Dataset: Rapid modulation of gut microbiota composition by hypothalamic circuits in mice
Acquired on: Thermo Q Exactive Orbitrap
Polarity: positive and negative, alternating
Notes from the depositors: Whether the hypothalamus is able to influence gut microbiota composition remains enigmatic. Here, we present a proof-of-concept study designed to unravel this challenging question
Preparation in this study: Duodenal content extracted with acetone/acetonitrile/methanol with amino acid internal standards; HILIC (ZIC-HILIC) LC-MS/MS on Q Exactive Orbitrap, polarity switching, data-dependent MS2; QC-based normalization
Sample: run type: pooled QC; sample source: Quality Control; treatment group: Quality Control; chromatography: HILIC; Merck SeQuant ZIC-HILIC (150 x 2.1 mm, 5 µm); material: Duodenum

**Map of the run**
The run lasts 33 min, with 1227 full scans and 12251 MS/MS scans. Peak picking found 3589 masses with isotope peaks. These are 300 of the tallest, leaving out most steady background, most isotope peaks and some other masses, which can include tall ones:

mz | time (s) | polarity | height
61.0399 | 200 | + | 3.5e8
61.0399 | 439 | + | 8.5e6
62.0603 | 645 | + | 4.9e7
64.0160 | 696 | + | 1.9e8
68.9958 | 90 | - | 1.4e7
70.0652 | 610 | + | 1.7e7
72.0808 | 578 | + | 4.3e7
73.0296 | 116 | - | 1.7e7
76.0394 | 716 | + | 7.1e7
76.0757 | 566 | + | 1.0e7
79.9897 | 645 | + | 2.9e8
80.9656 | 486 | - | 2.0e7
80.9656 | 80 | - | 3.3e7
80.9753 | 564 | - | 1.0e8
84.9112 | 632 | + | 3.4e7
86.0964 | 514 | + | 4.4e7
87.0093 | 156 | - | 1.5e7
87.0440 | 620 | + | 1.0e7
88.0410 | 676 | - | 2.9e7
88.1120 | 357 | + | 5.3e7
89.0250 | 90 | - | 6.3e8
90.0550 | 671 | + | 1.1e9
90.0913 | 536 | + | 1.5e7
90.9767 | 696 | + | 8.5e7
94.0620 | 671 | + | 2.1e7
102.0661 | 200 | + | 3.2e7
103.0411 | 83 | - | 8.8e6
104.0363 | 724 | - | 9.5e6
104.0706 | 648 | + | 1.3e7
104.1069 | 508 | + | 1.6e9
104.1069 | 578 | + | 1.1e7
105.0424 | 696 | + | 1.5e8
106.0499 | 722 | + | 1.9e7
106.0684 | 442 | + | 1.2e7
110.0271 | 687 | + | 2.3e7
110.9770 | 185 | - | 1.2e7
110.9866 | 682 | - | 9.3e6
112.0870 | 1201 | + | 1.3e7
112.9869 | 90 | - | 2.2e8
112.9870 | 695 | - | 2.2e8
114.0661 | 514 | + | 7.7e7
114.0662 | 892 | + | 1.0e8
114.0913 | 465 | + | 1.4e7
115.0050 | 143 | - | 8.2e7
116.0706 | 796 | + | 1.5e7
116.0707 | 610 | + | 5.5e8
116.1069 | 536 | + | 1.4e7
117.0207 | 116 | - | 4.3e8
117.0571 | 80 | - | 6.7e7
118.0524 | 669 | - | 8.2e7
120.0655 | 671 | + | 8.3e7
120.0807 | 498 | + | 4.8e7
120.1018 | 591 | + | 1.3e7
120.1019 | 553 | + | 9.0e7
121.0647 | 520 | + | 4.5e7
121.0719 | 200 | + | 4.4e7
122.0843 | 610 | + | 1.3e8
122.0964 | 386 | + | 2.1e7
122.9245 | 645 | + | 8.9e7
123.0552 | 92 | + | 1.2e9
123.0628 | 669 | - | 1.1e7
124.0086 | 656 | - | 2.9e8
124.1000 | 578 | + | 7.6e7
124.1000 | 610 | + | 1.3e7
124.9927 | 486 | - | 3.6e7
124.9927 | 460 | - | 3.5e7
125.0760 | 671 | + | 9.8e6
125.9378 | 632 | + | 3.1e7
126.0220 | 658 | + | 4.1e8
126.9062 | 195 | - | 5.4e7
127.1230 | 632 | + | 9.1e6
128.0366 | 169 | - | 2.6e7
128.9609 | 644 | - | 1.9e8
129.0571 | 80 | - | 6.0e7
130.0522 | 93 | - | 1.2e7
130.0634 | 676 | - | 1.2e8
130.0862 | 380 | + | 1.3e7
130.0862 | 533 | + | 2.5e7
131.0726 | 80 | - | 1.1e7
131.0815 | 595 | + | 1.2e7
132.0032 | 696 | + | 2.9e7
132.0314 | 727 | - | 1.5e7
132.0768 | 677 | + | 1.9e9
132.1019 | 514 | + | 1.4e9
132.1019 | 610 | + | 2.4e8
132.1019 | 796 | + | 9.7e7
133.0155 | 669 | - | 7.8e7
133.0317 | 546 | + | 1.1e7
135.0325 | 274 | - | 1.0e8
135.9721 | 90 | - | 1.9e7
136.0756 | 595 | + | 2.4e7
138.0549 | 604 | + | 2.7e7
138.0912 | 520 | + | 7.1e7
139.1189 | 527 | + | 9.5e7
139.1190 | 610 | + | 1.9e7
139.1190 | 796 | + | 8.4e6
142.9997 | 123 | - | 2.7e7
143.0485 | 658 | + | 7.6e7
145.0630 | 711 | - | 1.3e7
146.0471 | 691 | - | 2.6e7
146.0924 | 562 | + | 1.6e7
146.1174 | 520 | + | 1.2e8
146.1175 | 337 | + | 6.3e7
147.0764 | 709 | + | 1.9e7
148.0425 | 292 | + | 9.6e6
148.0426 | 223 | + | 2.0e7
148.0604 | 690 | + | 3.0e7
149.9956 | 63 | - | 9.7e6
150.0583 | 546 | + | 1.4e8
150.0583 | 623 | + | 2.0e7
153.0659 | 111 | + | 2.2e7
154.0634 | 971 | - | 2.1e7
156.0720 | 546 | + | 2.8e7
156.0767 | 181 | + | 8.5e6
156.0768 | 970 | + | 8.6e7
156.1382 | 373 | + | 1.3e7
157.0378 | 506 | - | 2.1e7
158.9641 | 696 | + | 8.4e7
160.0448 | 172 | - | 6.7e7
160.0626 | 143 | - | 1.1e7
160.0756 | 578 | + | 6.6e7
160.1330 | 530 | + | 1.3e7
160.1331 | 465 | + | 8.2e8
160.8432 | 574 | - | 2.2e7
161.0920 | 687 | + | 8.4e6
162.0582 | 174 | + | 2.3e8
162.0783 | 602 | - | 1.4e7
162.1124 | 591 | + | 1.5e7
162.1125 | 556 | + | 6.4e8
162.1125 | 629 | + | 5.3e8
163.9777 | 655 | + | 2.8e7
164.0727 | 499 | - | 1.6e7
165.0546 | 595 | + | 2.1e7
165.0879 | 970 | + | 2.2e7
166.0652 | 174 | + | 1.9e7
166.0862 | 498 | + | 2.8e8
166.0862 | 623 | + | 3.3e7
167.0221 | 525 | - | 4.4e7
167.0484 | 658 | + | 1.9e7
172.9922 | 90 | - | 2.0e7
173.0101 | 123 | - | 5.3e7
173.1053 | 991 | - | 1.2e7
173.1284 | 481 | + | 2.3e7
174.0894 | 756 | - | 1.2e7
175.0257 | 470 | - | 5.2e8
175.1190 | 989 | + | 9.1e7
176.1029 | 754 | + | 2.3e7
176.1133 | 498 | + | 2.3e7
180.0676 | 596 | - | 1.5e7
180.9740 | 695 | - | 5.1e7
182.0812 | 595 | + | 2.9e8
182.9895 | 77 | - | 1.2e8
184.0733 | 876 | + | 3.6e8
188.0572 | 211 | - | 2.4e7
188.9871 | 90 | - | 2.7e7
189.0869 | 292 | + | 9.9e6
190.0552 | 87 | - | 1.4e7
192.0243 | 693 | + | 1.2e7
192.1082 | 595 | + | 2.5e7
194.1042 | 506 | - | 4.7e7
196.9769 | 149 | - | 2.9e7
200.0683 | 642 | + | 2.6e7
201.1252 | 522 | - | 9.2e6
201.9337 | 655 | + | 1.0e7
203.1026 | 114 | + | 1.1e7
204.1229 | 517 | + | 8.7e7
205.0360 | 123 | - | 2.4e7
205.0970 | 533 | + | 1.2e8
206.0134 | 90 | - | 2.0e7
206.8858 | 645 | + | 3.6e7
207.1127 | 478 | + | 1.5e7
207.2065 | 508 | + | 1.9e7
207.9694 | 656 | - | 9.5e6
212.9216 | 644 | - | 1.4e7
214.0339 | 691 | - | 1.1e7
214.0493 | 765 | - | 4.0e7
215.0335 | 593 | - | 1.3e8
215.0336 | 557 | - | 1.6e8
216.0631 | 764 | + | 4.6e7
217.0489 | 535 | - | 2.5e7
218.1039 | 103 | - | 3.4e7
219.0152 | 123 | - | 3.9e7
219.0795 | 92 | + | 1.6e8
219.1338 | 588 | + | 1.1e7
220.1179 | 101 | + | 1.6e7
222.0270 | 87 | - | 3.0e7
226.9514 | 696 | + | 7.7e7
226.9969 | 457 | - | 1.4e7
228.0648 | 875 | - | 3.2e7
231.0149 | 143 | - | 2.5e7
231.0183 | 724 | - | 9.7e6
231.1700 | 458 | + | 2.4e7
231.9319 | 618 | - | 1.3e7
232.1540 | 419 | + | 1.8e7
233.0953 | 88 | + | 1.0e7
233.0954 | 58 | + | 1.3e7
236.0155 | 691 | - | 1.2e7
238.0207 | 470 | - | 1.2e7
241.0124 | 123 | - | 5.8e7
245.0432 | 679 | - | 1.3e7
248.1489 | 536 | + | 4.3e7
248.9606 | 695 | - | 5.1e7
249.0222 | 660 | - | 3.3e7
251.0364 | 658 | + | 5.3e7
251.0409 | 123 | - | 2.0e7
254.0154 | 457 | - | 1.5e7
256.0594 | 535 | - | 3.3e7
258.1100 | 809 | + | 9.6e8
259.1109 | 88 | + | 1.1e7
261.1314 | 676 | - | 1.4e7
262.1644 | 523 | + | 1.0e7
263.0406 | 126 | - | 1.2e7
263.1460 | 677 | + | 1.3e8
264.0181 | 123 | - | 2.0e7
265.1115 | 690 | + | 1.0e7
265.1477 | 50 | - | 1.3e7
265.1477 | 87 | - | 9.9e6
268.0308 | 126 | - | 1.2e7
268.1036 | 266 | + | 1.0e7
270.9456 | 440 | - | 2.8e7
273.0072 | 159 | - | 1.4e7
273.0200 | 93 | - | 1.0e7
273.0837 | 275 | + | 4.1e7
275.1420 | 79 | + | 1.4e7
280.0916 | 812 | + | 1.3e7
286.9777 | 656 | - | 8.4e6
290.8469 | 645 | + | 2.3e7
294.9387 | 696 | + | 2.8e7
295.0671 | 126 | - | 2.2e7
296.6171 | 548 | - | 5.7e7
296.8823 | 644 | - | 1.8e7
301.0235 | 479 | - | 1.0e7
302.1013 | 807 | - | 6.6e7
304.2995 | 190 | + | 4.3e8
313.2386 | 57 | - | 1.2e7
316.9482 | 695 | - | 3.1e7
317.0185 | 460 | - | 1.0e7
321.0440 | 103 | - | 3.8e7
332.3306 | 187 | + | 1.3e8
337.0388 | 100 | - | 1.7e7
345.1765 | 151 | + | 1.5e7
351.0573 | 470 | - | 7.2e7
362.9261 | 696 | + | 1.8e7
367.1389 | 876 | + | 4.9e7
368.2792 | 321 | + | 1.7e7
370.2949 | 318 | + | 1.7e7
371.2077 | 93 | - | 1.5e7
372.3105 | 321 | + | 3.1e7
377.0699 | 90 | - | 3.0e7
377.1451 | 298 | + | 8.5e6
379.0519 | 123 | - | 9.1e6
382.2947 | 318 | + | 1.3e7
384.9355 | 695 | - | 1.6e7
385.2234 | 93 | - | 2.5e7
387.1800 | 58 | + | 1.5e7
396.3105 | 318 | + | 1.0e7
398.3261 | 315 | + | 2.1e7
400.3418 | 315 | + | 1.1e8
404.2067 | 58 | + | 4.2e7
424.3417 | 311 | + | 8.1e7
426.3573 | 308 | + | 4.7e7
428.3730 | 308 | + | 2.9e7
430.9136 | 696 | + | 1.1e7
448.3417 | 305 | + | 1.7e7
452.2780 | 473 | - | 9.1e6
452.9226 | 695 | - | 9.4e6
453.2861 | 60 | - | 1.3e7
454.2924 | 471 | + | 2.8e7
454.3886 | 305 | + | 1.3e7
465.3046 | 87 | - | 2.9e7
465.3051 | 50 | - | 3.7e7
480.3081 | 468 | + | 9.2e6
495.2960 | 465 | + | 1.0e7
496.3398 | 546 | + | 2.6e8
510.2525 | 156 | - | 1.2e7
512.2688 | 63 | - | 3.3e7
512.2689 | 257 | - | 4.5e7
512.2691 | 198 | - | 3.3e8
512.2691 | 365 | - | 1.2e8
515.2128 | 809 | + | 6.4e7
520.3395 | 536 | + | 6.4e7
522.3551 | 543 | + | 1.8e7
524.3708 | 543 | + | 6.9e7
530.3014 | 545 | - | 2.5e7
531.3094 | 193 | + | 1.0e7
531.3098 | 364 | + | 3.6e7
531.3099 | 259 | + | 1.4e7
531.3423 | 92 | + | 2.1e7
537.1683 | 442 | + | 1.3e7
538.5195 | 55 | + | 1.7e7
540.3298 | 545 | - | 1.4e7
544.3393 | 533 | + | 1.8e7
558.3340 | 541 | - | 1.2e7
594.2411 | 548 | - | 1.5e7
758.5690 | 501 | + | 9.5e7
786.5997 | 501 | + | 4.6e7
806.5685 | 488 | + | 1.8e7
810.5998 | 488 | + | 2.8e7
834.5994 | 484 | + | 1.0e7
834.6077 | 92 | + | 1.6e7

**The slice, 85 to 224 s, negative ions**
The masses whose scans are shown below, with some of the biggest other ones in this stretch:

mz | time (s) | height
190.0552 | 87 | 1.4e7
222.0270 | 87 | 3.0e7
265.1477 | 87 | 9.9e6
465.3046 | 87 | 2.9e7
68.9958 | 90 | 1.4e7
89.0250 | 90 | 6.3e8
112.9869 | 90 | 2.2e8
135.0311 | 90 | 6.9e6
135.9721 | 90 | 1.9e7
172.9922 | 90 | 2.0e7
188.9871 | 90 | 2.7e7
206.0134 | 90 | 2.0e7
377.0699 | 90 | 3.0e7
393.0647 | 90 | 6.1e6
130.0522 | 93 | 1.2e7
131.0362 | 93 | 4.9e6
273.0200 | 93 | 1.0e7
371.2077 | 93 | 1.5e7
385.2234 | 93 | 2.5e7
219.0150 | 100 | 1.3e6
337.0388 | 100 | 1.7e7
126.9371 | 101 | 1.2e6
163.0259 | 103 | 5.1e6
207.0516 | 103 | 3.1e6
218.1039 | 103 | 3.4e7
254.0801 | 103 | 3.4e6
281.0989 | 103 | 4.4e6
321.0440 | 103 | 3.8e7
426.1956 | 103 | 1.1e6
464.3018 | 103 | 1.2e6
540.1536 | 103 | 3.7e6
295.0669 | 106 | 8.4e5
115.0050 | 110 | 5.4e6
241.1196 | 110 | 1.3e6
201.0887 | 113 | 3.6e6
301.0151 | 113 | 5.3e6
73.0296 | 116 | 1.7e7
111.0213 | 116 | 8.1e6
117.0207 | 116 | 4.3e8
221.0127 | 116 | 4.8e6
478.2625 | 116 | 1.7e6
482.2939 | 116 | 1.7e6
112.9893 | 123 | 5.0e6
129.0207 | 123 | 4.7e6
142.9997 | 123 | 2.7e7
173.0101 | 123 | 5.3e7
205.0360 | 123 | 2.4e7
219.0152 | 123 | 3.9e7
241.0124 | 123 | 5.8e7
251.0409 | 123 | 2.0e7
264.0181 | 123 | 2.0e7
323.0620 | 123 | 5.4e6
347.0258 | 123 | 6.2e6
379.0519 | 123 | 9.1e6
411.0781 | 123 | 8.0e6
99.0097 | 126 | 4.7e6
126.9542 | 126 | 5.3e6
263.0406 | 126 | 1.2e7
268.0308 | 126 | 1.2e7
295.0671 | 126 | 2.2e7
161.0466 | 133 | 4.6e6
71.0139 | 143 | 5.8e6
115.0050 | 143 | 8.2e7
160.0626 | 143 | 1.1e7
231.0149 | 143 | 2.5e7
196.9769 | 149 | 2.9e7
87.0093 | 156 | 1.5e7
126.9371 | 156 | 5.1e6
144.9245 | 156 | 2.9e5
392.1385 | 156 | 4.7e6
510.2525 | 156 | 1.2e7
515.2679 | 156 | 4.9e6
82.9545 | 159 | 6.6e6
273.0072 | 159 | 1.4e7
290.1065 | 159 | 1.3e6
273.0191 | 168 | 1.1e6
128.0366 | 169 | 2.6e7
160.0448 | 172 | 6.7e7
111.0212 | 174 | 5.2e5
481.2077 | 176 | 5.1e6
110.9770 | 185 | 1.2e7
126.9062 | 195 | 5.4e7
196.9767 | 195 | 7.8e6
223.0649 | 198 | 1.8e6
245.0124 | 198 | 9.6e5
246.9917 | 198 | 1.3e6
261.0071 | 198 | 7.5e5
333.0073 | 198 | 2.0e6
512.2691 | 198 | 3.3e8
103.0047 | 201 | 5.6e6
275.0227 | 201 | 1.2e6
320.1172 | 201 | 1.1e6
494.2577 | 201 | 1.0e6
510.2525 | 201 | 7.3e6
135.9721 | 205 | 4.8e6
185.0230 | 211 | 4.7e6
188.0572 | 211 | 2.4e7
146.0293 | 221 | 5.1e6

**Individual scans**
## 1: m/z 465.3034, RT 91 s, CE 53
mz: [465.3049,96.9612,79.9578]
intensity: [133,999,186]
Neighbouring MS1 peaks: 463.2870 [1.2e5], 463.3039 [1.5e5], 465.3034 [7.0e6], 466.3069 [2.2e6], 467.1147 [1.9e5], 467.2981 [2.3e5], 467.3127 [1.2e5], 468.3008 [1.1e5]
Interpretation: [M-H]- of C27H46O4S; probably cholesterol sulfate, CC(C)CCCC(C)C1CCC2C3CC=C4CC(OS(=O)(=O)O)CCC4(C)C3CCC12C or a near isomer. This scan alone may not settle the call. Confidence 0.79.
Candidates for C27H46O4S [M-H]-, with the chance of each: cholesterol sulfate, CC(C)CCCC(C)C1CCC2C3CC=C4CC(OS(=O)(=O)O)CCC4(C)C3CCC12C: 46%; none of these: 54%
Peak assignments: 96.9612 HO4S-; 465.3049 C27H45O4S- precursor

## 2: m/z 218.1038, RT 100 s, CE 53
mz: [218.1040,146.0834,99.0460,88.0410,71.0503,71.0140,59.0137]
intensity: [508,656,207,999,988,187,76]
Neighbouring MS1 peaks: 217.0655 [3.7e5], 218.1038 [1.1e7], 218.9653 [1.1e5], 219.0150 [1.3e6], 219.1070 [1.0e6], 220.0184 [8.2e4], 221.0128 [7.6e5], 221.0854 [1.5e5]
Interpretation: Level 2: pantothenic acid | C9H17NO5 | [M-H]- | CC(C)(CO)C(O)C(=O)NCCC(=O)O.
Peak assignments: 59.0137 C2H3O2- acetate or sugar cross-ring ion; 71.0140 C3H3O2- (loss of C6H13NO3); 71.0503 C4H7O- (loss of C5H9NO4); 88.0410 C3H6NO2- (loss of C6H10O3); 99.0460 C5H7O2- (loss of C4H9NO3); 218.1040 C9H16NO5- precursor

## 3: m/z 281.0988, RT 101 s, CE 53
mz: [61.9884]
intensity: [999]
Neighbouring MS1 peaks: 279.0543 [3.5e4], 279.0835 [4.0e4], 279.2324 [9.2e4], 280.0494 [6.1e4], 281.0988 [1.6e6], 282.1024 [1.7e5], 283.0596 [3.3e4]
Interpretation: Appears at about the same time as scan 2, and together they fit one molecule, C9H17NO5, as [M-H]- there and [M+NO3]- here. The ion is then C9H17N2O8-.

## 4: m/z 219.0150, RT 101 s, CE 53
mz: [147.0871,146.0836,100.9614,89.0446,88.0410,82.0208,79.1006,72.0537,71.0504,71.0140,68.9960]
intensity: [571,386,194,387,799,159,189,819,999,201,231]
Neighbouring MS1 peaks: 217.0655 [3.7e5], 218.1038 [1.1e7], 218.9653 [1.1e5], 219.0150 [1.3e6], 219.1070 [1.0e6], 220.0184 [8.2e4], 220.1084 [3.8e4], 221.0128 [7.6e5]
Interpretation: Small ions: 71.0140 C3H3O2-.

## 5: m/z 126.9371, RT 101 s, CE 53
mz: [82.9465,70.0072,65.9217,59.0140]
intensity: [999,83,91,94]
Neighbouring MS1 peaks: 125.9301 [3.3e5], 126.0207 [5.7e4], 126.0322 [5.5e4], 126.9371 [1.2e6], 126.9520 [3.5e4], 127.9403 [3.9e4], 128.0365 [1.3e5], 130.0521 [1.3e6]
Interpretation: Reads as inorganic or metal-containing ion. Confidence 0.65.

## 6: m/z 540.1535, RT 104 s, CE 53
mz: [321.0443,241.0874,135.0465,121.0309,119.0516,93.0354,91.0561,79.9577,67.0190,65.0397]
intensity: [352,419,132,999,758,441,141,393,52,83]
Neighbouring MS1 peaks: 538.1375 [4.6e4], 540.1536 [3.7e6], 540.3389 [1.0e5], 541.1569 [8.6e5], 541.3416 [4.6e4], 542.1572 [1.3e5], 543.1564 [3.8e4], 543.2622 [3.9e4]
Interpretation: Small ions: 67.0190 C4H3O-, 65.0397 C5H5-.

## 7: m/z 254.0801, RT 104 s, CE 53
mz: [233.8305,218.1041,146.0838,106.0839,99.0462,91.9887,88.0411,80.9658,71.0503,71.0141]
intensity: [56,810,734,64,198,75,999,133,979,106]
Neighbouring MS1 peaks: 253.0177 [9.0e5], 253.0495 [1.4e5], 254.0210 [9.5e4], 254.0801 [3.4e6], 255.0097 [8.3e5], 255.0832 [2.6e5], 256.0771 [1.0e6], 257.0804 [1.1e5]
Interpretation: Comes out with scan 2, and the two masses fit one molecule, C9H17NO5, as [M-H]- there and [M+Cl]- here. Likely pantothenic acid, CC(C)(CO)C(O)C(=O)NCCC(=O)O (C9H17NO5, [M+Cl]-). Confidence 0.86.
Candidates for C9H17NO5 [M+Cl]-, with the chance of each: pantothenic acid, CC(C)(CO)C(O)C(=O)NCCC(=O)O: 86%; none of these: 14%
Peak assignments: 71.0141 C3H3O2- (loss of C6H14ClNO3); 71.0503 C4H7O- (loss of C5H10ClNO4); 88.0411 C3H6NO2- (loss of C6H11ClO3); 99.0462 C5H7O2- (loss of C4H10ClNO3); 218.1041 C9H16NO5- (loss of HCl)

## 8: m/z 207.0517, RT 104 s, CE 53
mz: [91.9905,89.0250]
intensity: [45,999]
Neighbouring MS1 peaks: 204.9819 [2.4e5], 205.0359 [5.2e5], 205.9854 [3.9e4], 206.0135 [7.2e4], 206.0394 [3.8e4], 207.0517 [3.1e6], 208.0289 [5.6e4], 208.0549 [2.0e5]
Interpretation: Tentative composition C7H11O7-. This scan alone may not settle the call. Confidence 0.79.
Peak assignments: 89.0250 C3H5O3- (loss of C4H6O4)

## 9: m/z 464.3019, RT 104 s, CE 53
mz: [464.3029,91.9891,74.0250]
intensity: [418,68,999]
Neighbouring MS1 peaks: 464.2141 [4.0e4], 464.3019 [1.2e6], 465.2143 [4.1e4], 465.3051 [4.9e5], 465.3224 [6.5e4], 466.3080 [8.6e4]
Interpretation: Likely formula C26H43NO6 ([M-H]-, ion C26H42NO6-). Confidence 0.98. Likely class: Steroids and steroid derivatives.
Candidates for C26H43NO6 [M-H]-, with the chance of each: glycohyocholic acid, CC(CCC(=O)NCC(=O)O)C1CCC2C3C(O)C(O)C4CC(O)CCC4(C)C3CCC12C: 12%; glycocholic acid, CC(CCC(=O)NCC(=O)O)C1CCC2C3C(O)CC4CC(O)CCC4(C)C3CC(O)C12C: 7%; CC(CCC(=O)NCC(=O)O)C1CCC2C3CC(O)C4CC(O)CCC4(C)C3CC(O)C12C: 6%; CC(CCC(=O)NCC(=O)O)C1CCC2C3(O)CCC4CC(O)CCC4(C)C3CC(O)C12C: 5%; none of these: 70%
Peak assignments: 74.0250 C2H4NO2-; 464.3029 C26H42NO6- precursor

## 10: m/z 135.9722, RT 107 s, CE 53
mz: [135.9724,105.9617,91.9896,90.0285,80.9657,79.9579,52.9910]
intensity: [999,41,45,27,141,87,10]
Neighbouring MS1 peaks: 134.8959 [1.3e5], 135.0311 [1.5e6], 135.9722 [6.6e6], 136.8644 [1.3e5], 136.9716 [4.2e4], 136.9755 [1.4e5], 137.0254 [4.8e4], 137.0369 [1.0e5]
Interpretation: Reads as inorganic or metal-containing ion. This scan alone may not settle the call. Confidence 0.78.

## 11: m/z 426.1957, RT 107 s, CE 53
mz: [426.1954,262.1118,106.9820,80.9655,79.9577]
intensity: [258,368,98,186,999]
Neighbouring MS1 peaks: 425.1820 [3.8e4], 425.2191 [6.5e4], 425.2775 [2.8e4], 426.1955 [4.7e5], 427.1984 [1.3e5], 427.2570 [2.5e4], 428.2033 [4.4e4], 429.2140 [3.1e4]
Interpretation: Candidate ion formulas, none certain: C21H32NO6S-, score 0.62. If right, neutral C21H33NO6S, [M-H]-. If C21H32NO6S-: assigned ions: 262.1118 C11H20NO4S-, 80.9655 HO3S-.

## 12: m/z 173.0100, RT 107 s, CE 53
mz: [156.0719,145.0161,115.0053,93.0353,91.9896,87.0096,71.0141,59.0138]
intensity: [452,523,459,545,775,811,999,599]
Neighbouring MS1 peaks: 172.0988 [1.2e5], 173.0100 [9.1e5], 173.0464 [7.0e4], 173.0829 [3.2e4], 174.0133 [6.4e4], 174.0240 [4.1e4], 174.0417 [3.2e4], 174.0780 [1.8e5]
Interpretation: Likely formula C6H6O6 ([M-H]-, ion C6H5O6-). Confidence 0.83.
Candidates for C6H6O6 [M-H]-, with the chance of each: Dehydroascorbic acid, O=C1OC(C(O)CO)C(=O)C1=O: 22%; 4,5,6-trihydroxycyclohexane-1,2,3-trione, O=C1C(=O)C(O)C(O)C(O)C1=O: 4%; O=C1C(O)C(=O)C(O)C(=O)C1O (in silico): 4%; none of these: 70%
Peak assignments: 59.0138 C2H3O2- (loss of C4H2O4); 71.0141 C3H3O2- (loss of C3H2O4); 87.0096 C3H3O3- (loss of C3H2O3)

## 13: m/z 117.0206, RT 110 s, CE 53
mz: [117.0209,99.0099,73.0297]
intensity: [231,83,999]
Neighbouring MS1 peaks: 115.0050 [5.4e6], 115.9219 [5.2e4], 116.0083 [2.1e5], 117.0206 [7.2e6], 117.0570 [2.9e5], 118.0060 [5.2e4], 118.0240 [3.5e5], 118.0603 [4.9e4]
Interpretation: Reads as inorganic or metal-containing ion. This scan alone may not settle the call. Confidence 0.78.

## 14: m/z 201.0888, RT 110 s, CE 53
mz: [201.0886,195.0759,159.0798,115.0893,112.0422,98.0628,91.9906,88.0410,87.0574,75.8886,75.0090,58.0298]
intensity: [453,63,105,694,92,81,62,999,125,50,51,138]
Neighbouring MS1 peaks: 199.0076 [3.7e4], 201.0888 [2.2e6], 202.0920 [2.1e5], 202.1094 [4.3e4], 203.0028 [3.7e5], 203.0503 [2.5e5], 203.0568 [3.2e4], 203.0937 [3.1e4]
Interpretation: [M-H]- of C8H14N2O4; probably 2-[[(2S)-2-acetamidopropanoyl]amino]propanoic acid, CC(=O)NC(C)C(=O)NC(C)C(=O)O or a near isomer. Confidence 0.72. Likely class: Carboxylic acids and derivatives.
Peak assignments: 58.0298 C2H4NO- (loss of C6H9NO3); 75.0090 C2H3O3- (loss of C6H10N2O); 87.0574 C3H7N2O- (loss of C5H6O3); 88.0410 C3H6NO2- (loss of C5H7NO2); 201.0886 C8H13N2O4- precursor

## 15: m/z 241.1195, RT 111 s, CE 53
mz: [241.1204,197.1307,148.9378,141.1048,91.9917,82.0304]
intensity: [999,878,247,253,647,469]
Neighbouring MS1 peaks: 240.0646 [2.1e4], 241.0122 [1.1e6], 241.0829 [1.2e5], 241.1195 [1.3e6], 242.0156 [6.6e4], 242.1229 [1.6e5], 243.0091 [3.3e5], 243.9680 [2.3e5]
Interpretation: Likely formula C11H18N2O4 ([M-H]-, ion C11H17N2O4-). Confidence 0.71.
Candidates for C11H18N2O4 [M-H]-, with the chance of each: Pyroglutamylleucine, CC(C)CC(NC(=O)C1CCC(=O)N1)C(=O)O: 47%; CC(C)CC1NC(=O)C(CCC(=O)O)NC1=O: 3%; none of these: 50%
Peak assignments: 82.0304 C4H4NO- (loss of C7H13NO3); 197.1307 C10H17N2O2- (loss of CO2); 241.1204 C11H17N2O4- precursor

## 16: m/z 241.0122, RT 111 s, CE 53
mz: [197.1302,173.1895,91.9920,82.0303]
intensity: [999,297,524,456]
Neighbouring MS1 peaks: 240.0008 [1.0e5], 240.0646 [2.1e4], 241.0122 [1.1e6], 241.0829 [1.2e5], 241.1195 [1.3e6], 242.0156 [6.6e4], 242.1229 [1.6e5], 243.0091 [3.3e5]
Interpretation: Tentative composition C7H10ClO7-. Another ion of the same compound would help confirm this. Some main peaks are unassigned, so the spectrum may be mixed. The spectrum may be mixed.

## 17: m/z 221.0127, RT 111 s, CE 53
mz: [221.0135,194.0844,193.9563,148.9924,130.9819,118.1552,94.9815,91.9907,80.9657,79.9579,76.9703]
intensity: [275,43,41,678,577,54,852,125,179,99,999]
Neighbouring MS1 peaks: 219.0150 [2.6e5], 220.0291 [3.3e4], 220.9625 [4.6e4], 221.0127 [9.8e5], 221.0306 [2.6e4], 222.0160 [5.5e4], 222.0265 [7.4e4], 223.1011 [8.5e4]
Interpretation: Reads as inorganic or metal-containing ion. Confidence 0.80.

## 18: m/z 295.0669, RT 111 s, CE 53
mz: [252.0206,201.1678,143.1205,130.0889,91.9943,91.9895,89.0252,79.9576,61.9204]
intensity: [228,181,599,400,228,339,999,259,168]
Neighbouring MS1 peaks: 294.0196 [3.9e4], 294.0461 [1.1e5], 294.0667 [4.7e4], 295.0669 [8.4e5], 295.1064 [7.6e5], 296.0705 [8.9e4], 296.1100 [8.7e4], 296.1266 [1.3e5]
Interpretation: Tentative composition C10H15O10-. Some main peaks are unassigned, so the spectrum may be mixed. The spectrum may be mixed.

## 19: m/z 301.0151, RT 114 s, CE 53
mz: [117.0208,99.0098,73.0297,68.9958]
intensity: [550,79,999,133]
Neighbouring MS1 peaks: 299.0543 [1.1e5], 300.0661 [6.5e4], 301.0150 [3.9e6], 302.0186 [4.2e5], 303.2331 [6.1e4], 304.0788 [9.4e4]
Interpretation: Small ions: 73.0297 C3H5O2-. Candidate ion formulas, none certain: C9H7FN4O5P-, score 0.17.

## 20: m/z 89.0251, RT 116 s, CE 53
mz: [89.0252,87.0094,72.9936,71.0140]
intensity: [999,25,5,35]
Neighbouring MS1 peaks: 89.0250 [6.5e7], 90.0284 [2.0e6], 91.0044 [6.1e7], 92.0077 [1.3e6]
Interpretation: Likely formula C3H6O3 ([M-H]-, ion C3H5O3-). Confidence 0.84.
Candidates for C3H6O3 [M-H]-, with the chance of each: Lactic acid, CC(O)C(=O)O: 24%; 1,1-dihydroxypropan-2-one, CC(=O)C(O)O: 8%; Dihydroxyacetone, O=C(CO)CO: 6%; prop-2-ene-1,1,2-triol, C=C(O)C(O)O: 5%; 3,3-dihydroxypropanal, O=CCC(O)O: 4%; none of these: 53%
Peak assignments: 71.0140 C3H3O2- (loss of H2O); 72.9936 C2HO3- (loss of CH4); 89.0252 C3H5O3- precursor

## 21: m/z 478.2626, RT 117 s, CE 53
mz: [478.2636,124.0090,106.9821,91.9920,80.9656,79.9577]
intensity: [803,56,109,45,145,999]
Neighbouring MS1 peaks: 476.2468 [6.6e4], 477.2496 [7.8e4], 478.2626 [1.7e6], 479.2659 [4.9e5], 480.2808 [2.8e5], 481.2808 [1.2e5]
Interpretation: Candidate ion formulas, none certain: C26H40NO5S-, score 0.15.

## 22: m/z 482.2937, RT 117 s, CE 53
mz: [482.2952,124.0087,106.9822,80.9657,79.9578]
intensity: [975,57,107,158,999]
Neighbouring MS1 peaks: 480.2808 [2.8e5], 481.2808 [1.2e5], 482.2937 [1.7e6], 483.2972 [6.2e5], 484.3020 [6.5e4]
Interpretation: Likely formula C26H45NO5S ([M-H]-, ion C26H44NO5S-). Confidence 0.99. Likely class: Steroids and steroid derivatives.
Candidates for C26H45NO5S [M-H]-, with the chance of each: CC(CCC(=O)O)C1CCC2C3CCC4CC(NCCS(=O)(=O)O)CCC4(C)C3CCC12C: 16%; CC(CCC(=O)NCCS(=O)(=O)O)C1CCC2C3C(O)CC4CCCCC4(C)C3CCC12C: 12%; Taurolithocholic acid, CC(CCC(=O)NCCS(=O)(=O)O)C1CCC2C3CCC4CC(O)CCC4(C)C3CCC12C: 5%; none of these: 67%
Peak assignments: 80.9657 HO3S-; 482.2952 C26H44NO5S- precursor

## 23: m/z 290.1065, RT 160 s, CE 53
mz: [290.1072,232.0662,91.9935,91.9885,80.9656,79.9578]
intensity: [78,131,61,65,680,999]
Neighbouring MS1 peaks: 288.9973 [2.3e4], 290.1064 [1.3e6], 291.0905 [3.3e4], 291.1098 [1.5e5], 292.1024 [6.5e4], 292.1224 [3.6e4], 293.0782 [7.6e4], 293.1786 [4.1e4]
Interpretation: Composition C12H20NO5S-; not identified further. Confidence 0.91.
Peak assignments: 80.9656 HO3S-; 290.1072 C12H20NO5S- precursor

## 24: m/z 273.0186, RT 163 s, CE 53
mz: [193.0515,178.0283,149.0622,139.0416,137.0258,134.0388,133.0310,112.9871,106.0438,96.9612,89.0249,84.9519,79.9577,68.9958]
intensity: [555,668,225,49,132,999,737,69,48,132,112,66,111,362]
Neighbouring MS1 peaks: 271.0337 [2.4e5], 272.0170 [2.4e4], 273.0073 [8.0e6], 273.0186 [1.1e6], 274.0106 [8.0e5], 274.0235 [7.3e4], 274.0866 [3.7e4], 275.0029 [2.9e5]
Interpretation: Mass differences fit HPO3 to 193.0515. Small ions: 89.0249 C3H5O3-. The spectrum may be mixed.

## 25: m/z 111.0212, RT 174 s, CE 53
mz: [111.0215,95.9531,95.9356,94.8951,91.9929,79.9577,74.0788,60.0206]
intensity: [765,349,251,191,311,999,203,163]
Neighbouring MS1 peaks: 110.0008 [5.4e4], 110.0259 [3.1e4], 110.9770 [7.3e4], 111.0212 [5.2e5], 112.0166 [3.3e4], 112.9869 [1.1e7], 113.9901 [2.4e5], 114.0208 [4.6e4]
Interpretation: Reads as inorganic or metal-containing ion. Confidence 0.65.

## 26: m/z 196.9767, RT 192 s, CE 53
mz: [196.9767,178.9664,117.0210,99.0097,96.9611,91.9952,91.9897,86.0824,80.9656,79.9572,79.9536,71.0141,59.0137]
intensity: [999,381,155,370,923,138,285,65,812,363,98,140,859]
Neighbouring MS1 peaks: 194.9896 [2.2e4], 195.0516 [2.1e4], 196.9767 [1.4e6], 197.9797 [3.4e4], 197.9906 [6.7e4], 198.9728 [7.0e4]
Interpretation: Mass differences fit H2O to 178.9664, SO3 to 117.0210. Small ions: 71.0141 C3H3O2-, 59.0137 C2H3O2-.

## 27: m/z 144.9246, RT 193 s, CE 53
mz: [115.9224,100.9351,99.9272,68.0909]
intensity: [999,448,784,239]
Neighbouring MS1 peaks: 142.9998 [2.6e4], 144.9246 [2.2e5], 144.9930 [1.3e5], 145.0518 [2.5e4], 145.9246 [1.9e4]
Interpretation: Reads as inorganic or metal-containing ion. Confidence 0.80.

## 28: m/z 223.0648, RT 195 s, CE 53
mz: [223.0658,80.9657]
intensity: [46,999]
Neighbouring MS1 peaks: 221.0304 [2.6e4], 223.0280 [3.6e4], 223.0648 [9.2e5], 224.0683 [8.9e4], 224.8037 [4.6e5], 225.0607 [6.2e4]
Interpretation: Likely formula C8H16O5S ([M-H]-, ion C8H15O5S-). Confidence 0.81.
Peak assignments: 80.9657 HO3S- (loss of C8H14O2); 223.0658 C8H15O5S- precursor

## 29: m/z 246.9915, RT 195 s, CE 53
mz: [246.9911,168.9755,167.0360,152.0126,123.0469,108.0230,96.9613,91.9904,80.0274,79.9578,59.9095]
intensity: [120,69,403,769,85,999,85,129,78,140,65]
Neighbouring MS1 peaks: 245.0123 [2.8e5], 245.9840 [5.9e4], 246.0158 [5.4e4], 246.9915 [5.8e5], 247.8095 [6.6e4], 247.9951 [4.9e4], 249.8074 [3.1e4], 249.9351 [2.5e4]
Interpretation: Likely formula C8H8O7S ([M-H]-, ion C8H7O7S-). This scan alone may not settle the call. Confidence 0.93.
Candidates for C8H8O7S [M-H]-, with the chance of each: vanillic acid sulfateacid lactone, COc1cc(C(=O)O)ccc1OS(=O)(=O)O: 8%; 4-methoxy-3-(sulfooxy)benzoic acid, COc1ccc(C(=O)O)cc1OS(=O)(=O)O: 7%; 5-Methoxysalicylic acid sulfate, COc1ccc(OS(=O)(=O)O)c(C(=O)O)c1 (in silico): 3%; none of these: 82%
Peak assignments: 152.0126 C7H4O4-•; 167.0360 C8H7O4- (loss of SO3); 246.9911 C8H7O7S- precursor

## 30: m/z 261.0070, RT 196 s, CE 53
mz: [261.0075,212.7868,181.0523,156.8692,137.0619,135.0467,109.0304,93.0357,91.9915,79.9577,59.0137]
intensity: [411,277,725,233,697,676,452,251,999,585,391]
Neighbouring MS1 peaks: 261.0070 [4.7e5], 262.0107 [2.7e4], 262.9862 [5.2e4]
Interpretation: Likely formula C9H10O7S ([M-H]-, ion C9H9O7S-).

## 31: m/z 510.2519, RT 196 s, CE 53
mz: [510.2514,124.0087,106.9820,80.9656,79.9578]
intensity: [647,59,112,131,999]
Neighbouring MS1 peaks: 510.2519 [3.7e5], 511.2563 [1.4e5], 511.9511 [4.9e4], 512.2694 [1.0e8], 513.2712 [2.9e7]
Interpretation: Tentative composition C26H40NO7S-. Confidence 0.68. Likely class: Steroids and steroid derivatives.
Peak assignments: 80.9656 HO3S-; 510.2514 C26H40NO7S- precursor

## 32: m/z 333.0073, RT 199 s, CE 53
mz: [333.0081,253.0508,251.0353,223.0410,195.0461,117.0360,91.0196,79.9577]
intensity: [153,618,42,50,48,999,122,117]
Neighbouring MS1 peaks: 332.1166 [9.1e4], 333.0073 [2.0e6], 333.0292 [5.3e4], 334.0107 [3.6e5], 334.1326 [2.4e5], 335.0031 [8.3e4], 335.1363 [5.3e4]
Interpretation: Composition C15H9O7S-; not identified further.

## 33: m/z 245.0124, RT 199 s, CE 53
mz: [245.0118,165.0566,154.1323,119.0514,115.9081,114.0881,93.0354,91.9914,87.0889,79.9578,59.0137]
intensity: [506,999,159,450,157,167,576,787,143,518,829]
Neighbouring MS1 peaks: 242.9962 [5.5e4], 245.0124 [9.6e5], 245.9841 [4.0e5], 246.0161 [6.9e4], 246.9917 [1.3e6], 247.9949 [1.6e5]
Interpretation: [M-H]- of C9H10O6S; best candidate, uncertain: 3-[4-(sulfooxy)phenyl]propanoic acid, O=C(O)CCc1ccc(OS(=O)(=O)O)cc1. Confidence 0.59. Likely class: Phenylpropanoic acids.
Candidates for C9H10O6S [M-H]-, with the chance of each: 3-[4-(sulfooxy)phenyl]propanoic acid, O=C(O)CCc1ccc(OS(=O)(=O)O)cc1: 59%; none of these: 41%
Peak assignments: 59.0137 C2H3O2- (loss of C7H6O4S); 93.0354 C6H5O- (loss of C3H4O5S); 165.0566 C9H9O3- (loss of SO3); 245.0118 C9H9O6S- precursor

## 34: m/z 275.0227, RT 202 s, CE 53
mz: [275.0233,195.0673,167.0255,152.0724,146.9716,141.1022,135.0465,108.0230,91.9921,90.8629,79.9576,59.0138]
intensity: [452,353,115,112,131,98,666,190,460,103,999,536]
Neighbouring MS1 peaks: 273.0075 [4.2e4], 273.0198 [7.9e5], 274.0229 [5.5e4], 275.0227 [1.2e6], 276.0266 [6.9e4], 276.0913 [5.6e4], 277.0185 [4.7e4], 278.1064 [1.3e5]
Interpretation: Mass differences fit SO3 to 195.0673. Small ions: 59.0138 C2H3O2-.

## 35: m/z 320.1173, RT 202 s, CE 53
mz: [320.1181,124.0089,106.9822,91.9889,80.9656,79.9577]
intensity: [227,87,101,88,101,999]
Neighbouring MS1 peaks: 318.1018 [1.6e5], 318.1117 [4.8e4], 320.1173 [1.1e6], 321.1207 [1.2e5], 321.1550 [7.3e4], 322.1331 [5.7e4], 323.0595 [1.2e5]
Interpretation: Candidate ion formulas, none certain: C13H22NO6S-, score 0.42.

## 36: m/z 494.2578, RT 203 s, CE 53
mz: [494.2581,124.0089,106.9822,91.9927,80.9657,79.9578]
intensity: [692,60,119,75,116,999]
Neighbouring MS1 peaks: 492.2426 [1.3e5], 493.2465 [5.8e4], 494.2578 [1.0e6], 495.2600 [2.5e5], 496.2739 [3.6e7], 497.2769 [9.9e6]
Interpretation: Tentative composition C26H40NO6S-. Another ion of the same compound would help confirm this. Confidence 0.90.
Peak assignments: 80.9657 HO3S-; 494.2581 C26H40NO6S- precursor

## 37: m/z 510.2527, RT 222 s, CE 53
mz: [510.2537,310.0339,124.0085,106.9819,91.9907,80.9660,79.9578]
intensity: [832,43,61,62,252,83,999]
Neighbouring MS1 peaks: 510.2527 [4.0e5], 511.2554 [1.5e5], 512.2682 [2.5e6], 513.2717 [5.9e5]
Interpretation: Tentative composition C26H40NO7S-. Confidence 0.68. Likely class: Steroids and steroid derivatives.
Peak assignments: 80.9660 HO3S-; 106.9819 C2H3O3S-; 124.0085 C2H6NO3S-; 510.2537 C26H40NO7S- precursor

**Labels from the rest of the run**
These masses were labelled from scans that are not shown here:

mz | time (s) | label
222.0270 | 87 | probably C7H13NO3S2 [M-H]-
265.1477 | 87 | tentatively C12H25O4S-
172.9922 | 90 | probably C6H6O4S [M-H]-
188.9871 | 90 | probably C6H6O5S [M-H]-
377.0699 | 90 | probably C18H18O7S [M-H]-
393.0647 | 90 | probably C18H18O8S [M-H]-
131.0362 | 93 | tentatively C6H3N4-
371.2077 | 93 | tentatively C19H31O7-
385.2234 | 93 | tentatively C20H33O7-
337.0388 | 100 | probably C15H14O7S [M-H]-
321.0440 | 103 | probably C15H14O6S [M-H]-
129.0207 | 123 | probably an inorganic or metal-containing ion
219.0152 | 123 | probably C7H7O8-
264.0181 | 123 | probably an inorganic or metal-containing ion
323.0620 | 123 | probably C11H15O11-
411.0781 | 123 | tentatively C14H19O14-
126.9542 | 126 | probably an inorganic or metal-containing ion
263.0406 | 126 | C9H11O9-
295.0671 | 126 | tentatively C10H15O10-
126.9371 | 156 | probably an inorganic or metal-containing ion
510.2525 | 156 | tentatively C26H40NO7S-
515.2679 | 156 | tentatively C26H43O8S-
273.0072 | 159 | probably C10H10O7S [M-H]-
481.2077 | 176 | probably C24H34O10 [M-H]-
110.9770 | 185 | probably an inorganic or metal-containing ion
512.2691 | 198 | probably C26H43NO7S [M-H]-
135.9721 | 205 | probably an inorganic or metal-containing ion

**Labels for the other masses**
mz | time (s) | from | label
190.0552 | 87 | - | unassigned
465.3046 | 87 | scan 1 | likely cholesterol sulfate or an isomer, C27H46O4S [M-H]-
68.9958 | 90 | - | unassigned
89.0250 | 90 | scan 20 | probably C3H6O3 [M-H]-
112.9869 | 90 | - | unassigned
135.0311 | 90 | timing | probably [M+HCOO]- of the molecule that gives 89.0250 (C3H6O3)
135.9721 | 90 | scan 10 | probably an inorganic or metal-containing ion
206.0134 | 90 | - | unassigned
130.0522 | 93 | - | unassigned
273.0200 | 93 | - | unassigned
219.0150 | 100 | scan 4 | unassigned
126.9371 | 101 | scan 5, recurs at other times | probably an inorganic or metal-containing ion (perhaps background, or a peak's tail)
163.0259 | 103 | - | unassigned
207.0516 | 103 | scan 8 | tentatively C7H11O7-
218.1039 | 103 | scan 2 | putatively pantothenic acid, C9H17NO5 [M-H]-
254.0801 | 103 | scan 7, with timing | probably [M+Cl]- of the molecule that gives 218.1039 (putatively pantothenic acid)
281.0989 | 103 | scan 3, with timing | probably [M+NO3]- of the molecule that gives 218.1039 (putatively pantothenic acid)
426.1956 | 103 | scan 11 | unassigned
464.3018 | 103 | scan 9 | probably C26H43NO6 [M-H]-
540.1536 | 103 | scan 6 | unassigned
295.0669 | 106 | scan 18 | tentatively C10H15O10- (the spectrum may be mixed)
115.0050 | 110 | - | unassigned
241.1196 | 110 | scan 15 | probably C11H18N2O4 [M-H]-
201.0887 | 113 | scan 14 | likely 2-[[(2S)-2-acetamidopropanoyl]amino]propanoic acid or an isomer, C8H14N2O4 [M-H]-
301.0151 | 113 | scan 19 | unassigned
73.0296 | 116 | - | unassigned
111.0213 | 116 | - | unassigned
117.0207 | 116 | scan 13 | probably an inorganic or metal-containing ion
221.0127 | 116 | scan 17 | probably an inorganic or metal-containing ion
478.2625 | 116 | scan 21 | unassigned
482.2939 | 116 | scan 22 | probably C26H45NO5S [M-H]-
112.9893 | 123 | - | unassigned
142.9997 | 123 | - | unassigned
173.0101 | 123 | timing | probably [M-H]- of the molecule that gives 219.0152 (C6H6O6)
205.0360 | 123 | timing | probably [M-H]- of the molecule that gives 241.0124 (tentatively C7H10O7)
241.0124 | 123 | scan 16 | tentatively C7H10ClO7- (the spectrum may be mixed), which with 205.0360 and 251.0409 fits [M+Cl]- of C7H10O7
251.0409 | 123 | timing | probably [M+HCOO]- of the molecule that gives 241.0124 (tentatively C7H10O7)
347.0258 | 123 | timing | probably [2M-H]- of the molecule that gives 219.0152 (C6H6O6)
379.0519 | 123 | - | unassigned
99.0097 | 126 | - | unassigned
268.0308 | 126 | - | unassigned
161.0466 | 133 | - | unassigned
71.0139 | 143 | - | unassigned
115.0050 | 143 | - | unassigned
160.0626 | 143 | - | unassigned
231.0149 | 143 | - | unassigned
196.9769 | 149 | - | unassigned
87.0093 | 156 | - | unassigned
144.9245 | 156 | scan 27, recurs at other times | probably an inorganic or metal-containing ion (perhaps background, or a peak's tail)
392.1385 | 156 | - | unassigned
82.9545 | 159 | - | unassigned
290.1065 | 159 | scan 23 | C12H20NO5S-
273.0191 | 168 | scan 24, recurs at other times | unassigned (perhaps background, or a peak's tail)
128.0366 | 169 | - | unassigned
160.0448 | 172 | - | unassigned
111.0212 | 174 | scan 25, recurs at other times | probably an inorganic or metal-containing ion (perhaps background, or a peak's tail)
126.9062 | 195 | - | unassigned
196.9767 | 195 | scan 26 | unassigned
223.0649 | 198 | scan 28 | probably C8H16O5S [M-H]-
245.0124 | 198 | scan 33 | tentatively 3-[4-(sulfooxy)phenyl]propanoic acid, C9H10O6S [M-H]-
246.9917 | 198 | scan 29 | probably C8H8O7S [M-H]-
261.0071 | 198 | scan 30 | probably C9H10O7S [M-H]-
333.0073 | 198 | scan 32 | probably C15H9O7S-
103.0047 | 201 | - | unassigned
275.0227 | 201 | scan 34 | unassigned
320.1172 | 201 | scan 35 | unassigned
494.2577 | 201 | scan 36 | tentatively C26H40NO6S-
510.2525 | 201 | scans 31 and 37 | tentatively C26H40NO7S-
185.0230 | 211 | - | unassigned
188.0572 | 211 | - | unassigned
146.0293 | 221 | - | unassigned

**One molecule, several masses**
- At 90 s, 2 masses probably come from one molecule, C3H6O3: 89.0250 [M-H]- and 135.0311 [M+HCOO]-.
- At 103 s, 3 masses probably come from one molecule, putatively pantothenic acid (C9H17NO5): 218.1039 [M-H]-, 254.0801 [M+Cl]- and 281.0989 [M+NO3]-.
- At 123 s, 3 masses probably come from one molecule, C7H10O7: 241.0124 [M+Cl]-, 205.0360 [M-H]- and 251.0409 [M+HCOO]-.
- At 123 s, 3 masses probably come from one molecule, C6H6O6: 219.0152 [M+HCOO]-, 173.0101 [M-H]- and 347.0258 [2M-H]-.